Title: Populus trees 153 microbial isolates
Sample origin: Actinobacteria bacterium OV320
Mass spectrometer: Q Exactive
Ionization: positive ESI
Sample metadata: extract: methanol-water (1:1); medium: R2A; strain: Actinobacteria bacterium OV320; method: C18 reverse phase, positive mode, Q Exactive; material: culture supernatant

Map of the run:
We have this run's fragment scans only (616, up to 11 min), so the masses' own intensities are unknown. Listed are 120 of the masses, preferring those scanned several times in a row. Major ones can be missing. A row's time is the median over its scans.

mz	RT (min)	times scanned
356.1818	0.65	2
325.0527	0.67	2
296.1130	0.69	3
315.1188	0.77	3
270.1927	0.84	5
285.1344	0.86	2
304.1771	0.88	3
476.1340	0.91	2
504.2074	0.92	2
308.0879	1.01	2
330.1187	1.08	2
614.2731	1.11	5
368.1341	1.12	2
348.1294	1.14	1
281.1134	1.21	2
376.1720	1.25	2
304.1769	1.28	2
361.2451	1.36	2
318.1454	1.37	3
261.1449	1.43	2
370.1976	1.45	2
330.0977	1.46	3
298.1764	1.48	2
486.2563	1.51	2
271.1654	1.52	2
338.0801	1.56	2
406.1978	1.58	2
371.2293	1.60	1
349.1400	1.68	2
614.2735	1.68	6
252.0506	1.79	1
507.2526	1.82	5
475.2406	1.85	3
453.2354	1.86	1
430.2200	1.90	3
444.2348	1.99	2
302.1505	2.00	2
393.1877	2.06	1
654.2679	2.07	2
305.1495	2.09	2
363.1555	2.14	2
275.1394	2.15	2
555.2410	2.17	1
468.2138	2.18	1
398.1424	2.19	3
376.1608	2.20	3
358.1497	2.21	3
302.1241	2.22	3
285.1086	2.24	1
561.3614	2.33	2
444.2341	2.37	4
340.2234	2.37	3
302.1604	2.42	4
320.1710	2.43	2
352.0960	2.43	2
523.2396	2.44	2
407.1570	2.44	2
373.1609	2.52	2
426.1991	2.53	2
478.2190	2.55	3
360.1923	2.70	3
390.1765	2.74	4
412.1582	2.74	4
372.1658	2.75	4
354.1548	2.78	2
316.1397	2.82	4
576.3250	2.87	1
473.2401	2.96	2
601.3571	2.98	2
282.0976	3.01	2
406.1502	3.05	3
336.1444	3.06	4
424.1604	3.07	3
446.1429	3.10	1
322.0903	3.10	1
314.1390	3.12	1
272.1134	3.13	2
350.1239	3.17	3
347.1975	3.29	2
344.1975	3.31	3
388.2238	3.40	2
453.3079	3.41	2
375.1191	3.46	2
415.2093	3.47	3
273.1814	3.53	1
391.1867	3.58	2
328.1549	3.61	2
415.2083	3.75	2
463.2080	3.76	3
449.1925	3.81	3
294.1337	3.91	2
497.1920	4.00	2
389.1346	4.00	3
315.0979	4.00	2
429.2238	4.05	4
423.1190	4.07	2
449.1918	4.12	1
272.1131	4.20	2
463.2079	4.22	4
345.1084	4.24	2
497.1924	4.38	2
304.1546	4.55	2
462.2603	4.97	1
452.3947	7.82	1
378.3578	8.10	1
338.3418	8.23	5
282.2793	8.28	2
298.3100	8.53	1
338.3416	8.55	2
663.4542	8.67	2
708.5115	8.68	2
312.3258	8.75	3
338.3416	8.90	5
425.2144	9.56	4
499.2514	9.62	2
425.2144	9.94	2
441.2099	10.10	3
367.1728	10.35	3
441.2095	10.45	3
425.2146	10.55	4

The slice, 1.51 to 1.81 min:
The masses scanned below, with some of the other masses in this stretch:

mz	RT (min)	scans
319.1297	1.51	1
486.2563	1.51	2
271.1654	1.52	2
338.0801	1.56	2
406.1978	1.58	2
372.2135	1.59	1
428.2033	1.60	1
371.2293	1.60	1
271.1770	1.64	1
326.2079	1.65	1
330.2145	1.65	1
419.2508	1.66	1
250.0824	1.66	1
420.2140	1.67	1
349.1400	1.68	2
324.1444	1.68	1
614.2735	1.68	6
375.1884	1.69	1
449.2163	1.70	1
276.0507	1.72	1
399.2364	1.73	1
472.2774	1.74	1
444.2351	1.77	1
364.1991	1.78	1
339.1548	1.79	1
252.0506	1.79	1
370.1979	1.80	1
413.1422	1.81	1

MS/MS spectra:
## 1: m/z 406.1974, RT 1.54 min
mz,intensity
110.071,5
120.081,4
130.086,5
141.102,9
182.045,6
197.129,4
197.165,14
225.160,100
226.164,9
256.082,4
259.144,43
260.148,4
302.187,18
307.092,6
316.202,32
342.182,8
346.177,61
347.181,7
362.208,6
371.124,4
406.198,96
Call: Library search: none. Tentative formulas, best first: C20H28N3O6+ 0.80. Top candidate: [M+H]+ of C20H27N3O6. Assuming C20H28N3O6+: assigned ions: 362.208 C19H28N3O4+, 346.177 C18H24N3O4+, 342.182 C19H24N3O3+, 316.202 C18H26N3O2+, 307.092 C14H15N2O6+, 302.187 C17H24N3O2+, 259.144 C15H19N2O2+, 256.082 C11H14NO6+, 225.160 C12H21N2O2+, 197.165 C11H21N2O+, 197.129 C10H17N2O2+, 182.045 C8H8NO4+, 141.102 C7H13N2O+, 130.086 C6H12NO2+, 120.081 C8H10N+, 110.071 C5H8N3+. Precursor loses C2H4O2 to 346.177.

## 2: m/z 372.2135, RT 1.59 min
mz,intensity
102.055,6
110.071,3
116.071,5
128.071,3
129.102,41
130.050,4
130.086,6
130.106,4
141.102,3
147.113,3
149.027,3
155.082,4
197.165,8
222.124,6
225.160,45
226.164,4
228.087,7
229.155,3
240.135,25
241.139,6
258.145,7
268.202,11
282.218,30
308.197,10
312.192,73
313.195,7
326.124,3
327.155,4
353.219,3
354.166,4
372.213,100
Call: Likely formula C17H29N3O6 ([M+H]+, ion C17H30N3O6+).
Peak assignments:
- 102.055 C4H8NO2+
- 110.071 C5H8N3+
- 116.071 C5H10NO2+
- 128.071 C6H10NO2+
- 129.102 C6H13N2O+
- 130.050 C5H8NO3+
- 130.086 C6H12NO2+
- 141.102 C7H13N2O+
- 147.113 C6H15N2O2+
- 155.082 C7H11N2O2+
- 197.165 C11H21N2O+
- 222.124 C11H16N3O2+
- 225.160 C12H21N2O2+
- 228.087 C10H14NO5+
- 229.155 C11H21N2O3+
- 240.135 C11H18N3O3+
- 258.145 C11H20N3O4+
- 268.202 C14H26N3O2+
- 282.218 C15H28N3O2+ (loss of C2H2O4)
- 308.197 C16H26N3O3+ (loss of CH2O2 + H2O)
- 312.192 C15H26N3O4+ (loss of C2H4O2)
- 327.155 C15H23N2O6+ (loss of C2H7N)
- 372.213 C17H30N3O6+ (precursor)

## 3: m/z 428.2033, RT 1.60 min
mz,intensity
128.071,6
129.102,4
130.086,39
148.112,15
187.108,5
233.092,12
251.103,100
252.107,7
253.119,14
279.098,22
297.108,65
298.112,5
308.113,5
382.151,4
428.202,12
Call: Likely formula C19H29N3O8 ([M+H]+, ion C19H30N3O8+).
Peak assignments:
- 128.071 C6H10NO2+
- 129.102 C6H13N2O+
- 130.086 C6H12NO2+
- 148.112 C10H14N+
- 187.108 C8H15N2O3+
- 233.092 C12H13N2O3+
- 251.103 C12H15N2O4+
- 253.119 C12H17N2O4+
- 279.098 C13H15N2O5+
- 297.108 C13H17N2O6+
- 308.113 C15H18NO6+
- 382.151 C18H24NO8+ (loss of CH6N2)
- 428.202 C19H30N3O8+ (precursor)

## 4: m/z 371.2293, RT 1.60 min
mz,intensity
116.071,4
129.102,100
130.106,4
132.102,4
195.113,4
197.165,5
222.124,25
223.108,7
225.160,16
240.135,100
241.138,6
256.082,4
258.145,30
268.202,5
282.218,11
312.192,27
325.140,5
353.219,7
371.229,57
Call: The ion is C17H31N4O5+.
Peak assignments:
- 116.071 C5H10NO2+
- 129.102 C6H13N2O+
- 132.102 C6H14NO2+
- 195.113 C10H15N2O2+
- 197.165 C11H21N2O+
- 222.124 C11H16N3O2+
- 223.108 C11H15N2O3+
- 225.160 C12H21N2O2+
- 240.135 C11H18N3O3+
- 258.145 C11H20N3O4+
- 268.202 C14H26N3O2+
- 282.218 C15H28N3O2+ (loss of C2H3NO3)
- 312.192 C15H26N3O4+ (loss of C2H5NO)
- 353.219 C17H29N4O4+ (loss of H2O)
- 371.229 C17H31N4O5+ (precursor)

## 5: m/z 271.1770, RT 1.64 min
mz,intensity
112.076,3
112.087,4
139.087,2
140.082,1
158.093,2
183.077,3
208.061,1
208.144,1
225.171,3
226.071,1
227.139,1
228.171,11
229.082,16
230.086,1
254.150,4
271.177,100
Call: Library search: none. No confident formula. Precursor loses NH3 to 254.150, HNCO to 228.171, CH2O2 to 225.171.

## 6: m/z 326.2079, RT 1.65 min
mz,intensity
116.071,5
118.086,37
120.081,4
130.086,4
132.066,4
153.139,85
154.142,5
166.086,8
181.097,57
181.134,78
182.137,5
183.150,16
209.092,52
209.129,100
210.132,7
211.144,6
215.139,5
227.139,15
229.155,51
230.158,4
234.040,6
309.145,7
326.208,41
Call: Likely formula C16H27N3O4 ([M+H]+, ion C16H28N3O4+).
Peak assignments:
- 116.071 C5H10NO2+
- 118.086 C5H12NO2+
- 120.081 C8H10N+
- 130.086 C6H12NO2+
- 132.066 C5H10NO3+
- 153.139 C9H17N2+
- 166.086 C9H12NO2+
- 181.097 C9H13N2O2+
- 181.134 C10H17N2O+
- 183.150 C10H19N2O+
- 209.092 C10H13N2O3+
- 209.129 C11H17N2O2+
- 211.144 C11H19N2O2+
- 215.139 C10H19N2O3+
- 227.139 C11H19N2O3+ (loss of C5H9NO)
- 229.155 C11H21N2O3+ (loss of C5H7NO)
- 326.208 C16H28N3O4+ (precursor)

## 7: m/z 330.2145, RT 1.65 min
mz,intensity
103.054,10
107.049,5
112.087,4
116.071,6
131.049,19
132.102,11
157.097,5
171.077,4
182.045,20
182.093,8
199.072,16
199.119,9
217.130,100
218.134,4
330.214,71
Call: Best ion formula, uncertain: C14H28N5O4+.
Peak assignments:
- 103.054 C8H7+
- 107.049 C7H7O+
- 112.087 C5H10N3+
- 116.071 C5H10NO2+
- 131.049 C9H7O+
- 132.102 C6H14NO2+
- 157.097 C7H13N2O2+
- 171.077 C7H11N2O3+
- 182.093 C8H12N3O2+
- 199.072 C8H11N2O4+
- 199.119 C8H15N4O2+
- 217.130 C8H17N4O3+
- 330.214 C14H28N5O4+ (precursor)

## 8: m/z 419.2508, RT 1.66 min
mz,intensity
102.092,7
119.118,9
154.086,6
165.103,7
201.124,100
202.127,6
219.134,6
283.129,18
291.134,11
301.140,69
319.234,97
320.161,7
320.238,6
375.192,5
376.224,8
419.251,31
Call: [M+H]+ of C18H34N4O7; best candidate, uncertain: bisucaberin B, NCCCCCN(O)C(=O)CCC(=O)NCCCCCN(O)C(=O)CCC(=O)O. Class: Fatty Acyls.
Peak assignments:
- 102.092 C5H12NO+
- 119.118 C5H15N2O+
- 154.086 C8H12NO2+
- 165.103 C9H13N2O+
- 201.124 C9H17N2O3+
- 219.134 C9H19N2O4+
- 291.134 C15H19N2O4+
- 301.140 C13H21N2O6+
- 319.234 C14H31N4O4+
- 320.161 C16H22N3O4+
- 419.251 C18H35N4O7+ (precursor)
Structure candidates for C18H34N4O7 [M+H]+, most likely first:
- 59% bisucaberin B, NCCCCCN(O)C(=O)CCC(=O)NCCCCCN(O)C(=O)CCC(=O)O
- 41% none of these

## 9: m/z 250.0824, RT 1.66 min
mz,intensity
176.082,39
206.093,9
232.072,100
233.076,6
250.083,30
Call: Likely formula C11H11N3O4 ([M+H]+, ion C11H12N3O4+).
Peak assignments:
- 176.082 C9H10N3O+ (loss of C2H2O3)
- 206.093 C10H12N3O2+ (loss of CO2)
- 232.072 C11H10N3O3+ (loss of H2O)
- 250.083 C11H12N3O4+ (precursor)

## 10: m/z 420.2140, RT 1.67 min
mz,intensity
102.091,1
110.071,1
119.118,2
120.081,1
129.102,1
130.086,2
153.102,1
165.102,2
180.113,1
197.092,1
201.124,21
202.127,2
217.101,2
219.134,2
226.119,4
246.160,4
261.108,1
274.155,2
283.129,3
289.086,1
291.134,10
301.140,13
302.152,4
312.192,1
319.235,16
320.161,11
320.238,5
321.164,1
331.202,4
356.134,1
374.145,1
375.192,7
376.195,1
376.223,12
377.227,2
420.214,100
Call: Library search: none. No confident formula. Precursor loses CO2 to 376.223, CH3NO to 375.192. By mass alone: 120.081 C8H10N+, 119.118 C5H15N2O+.

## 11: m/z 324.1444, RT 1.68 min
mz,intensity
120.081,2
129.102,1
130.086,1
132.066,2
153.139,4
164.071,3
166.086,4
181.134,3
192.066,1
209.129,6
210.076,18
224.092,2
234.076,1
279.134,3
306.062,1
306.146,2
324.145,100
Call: Best ion formula, uncertain: C16H22NO6+. Another ion of the same compound would help confirm this.
Peak assignments:
- 120.081 C8H10N+
- 130.086 C6H12NO2+
- 132.066 C5H10NO3+
- 164.071 C9H10NO2+
- 166.086 C9H12NO2+
- 192.066 C10H10NO3+
- 210.076 C10H12NO4+
- 224.092 C11H14NO4+
- 234.076 C12H12NO4+ (loss of C4H10O2)
- 324.145 C16H22NO6+ (precursor)

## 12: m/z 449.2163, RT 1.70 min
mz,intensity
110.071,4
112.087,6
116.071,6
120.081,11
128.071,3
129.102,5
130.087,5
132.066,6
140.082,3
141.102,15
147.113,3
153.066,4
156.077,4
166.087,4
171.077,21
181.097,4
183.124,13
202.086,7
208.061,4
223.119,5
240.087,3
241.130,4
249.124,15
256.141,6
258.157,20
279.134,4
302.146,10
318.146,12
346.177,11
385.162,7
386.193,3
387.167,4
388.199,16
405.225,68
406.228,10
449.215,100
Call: Likely formula C20H28N6O6 ([M+H]+, ion C20H29N6O6+).
Peak assignments:
- 110.071 C5H8N3+
- 112.087 C5H10N3+
- 116.071 C5H10NO2+
- 120.081 C8H10N+
- 128.071 C6H10NO2+
- 129.102 C6H13N2O+
- 130.087 C6H12NO2+
- 132.066 C5H10NO3+
- 140.082 C6H10N3O+
- 141.102 C7H13N2O+
- 147.113 C6H15N2O2+
- 153.066 C7H9N2O2+
- 156.077 C6H10N3O2+
- 166.087 C9H12NO2+
- 171.077 C7H11N2O3+
- 181.097 C9H13N2O2+
- 183.124 C8H15N4O+
- 202.086 C12H12NO2+
- 223.119 C10H15N4O2+
- 240.087 C11H14NO5+
- 241.130 C10H17N4O3+
- 249.124 C13H17N2O3+
- 256.141 C10H18N5O3+
- 258.157 C10H20N5O3+
- 279.134 C14H19N2O4+
- 302.146 C11H20N5O5+
- 318.146 C16H20N3O4+
- 346.177 C18H24N3O4+
- 385.162 C18H21N6O4+
- 387.167 C19H23N4O5+ (loss of CH6N2O)
- 388.199 C19H26N5O4+ (loss of CH3NO2)
- 405.225 C19H29N6O4+ (loss of CO2)
- 449.215 C20H29N6O6+ (precursor)

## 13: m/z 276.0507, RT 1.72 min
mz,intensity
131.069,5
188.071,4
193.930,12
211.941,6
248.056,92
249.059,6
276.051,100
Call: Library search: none. Tentative formulas, best first: C13H10NO6+ 0.82. Top candidate: [M+H]+ of C13H9NO6. Assuming C13H10NO6+: fragment formulas: 248.056 C12H10NO5+, 188.071 C11H10NO2+. Precursor loses CO to 248.056.

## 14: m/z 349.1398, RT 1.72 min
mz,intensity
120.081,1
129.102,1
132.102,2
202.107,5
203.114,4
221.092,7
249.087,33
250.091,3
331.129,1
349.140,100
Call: Best ion formula, uncertain: C17H21N2O6+.
Peak assignments:
- 120.081 C8H10N+
- 129.102 C6H13N2O+
- 132.102 C6H14NO2+
- 202.107 C9H16NO4+
- 221.092 C11H13N2O3+
- 249.087 C12H13N2O4+
- 331.129 C17H19N2O5+ (loss of H2O)
- 349.140 C17H21N2O6+ (precursor)

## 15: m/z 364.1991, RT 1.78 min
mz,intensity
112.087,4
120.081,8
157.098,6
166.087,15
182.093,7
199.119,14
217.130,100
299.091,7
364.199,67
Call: Tentatively CC(=O)NC(CCCN=C(N)N)C(=O)NC(Cc1ccccc1)C(=O)O or a related isomer (C17H25N5O4, [M+H]+). Class: Polypeptides.
Peak assignments:
- 112.087 C5H10N3+
- 120.081 C8H10N+
- 157.098 C7H13N2O2+
- 166.087 C9H12NO2+
- 182.093 C8H12N3O2+
- 199.119 C8H15N4O2+
- 217.130 C8H17N4O3+
- 364.199 C17H26N5O4+ (precursor)
Structure candidates for C17H25N5O4 [M+H]+, most likely first:
- 41% CC(=O)NC(CCCN=C(N)N)C(=O)NC(Cc1ccccc1)C(=O)O
- 59% none of these

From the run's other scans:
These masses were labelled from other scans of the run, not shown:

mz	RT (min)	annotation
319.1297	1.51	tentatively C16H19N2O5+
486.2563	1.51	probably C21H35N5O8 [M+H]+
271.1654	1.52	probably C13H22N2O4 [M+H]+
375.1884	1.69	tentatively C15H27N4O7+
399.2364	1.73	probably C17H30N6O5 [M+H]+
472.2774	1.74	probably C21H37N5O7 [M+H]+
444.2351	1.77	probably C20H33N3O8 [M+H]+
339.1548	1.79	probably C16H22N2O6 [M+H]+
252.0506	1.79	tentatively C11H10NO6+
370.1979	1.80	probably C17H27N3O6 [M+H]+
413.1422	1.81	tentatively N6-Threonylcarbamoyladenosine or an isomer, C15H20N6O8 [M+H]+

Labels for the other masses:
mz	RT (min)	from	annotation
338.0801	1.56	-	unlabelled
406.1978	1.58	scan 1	unlabelled
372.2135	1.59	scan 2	probably C17H29N3O6 [M+H]+
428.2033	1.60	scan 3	probably C19H29N3O8 [M+H]+
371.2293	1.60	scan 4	C17H31N4O5+
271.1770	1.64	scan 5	unlabelled
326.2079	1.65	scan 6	probably C16H27N3O4 [M+H]+
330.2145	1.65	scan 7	tentatively C14H28N5O4+
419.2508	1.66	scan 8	tentatively bisucaberin B, C18H34N4O7 [M+H]+
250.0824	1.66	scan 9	probably C11H11N3O4 [M+H]+
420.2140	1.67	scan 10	unlabelled
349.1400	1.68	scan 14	tentatively C17H21N2O6+
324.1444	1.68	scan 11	tentatively C16H22NO6+
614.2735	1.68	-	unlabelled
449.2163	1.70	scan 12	probably C20H28N6O6 [M+H]+
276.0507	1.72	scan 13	unlabelled
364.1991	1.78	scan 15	tentatively CC(=O)NC(CCCN=C(N)N)C(=O)NC(Cc1ccccc1)C(=O)O or an isomer, C17H25N5O4 [M+H]+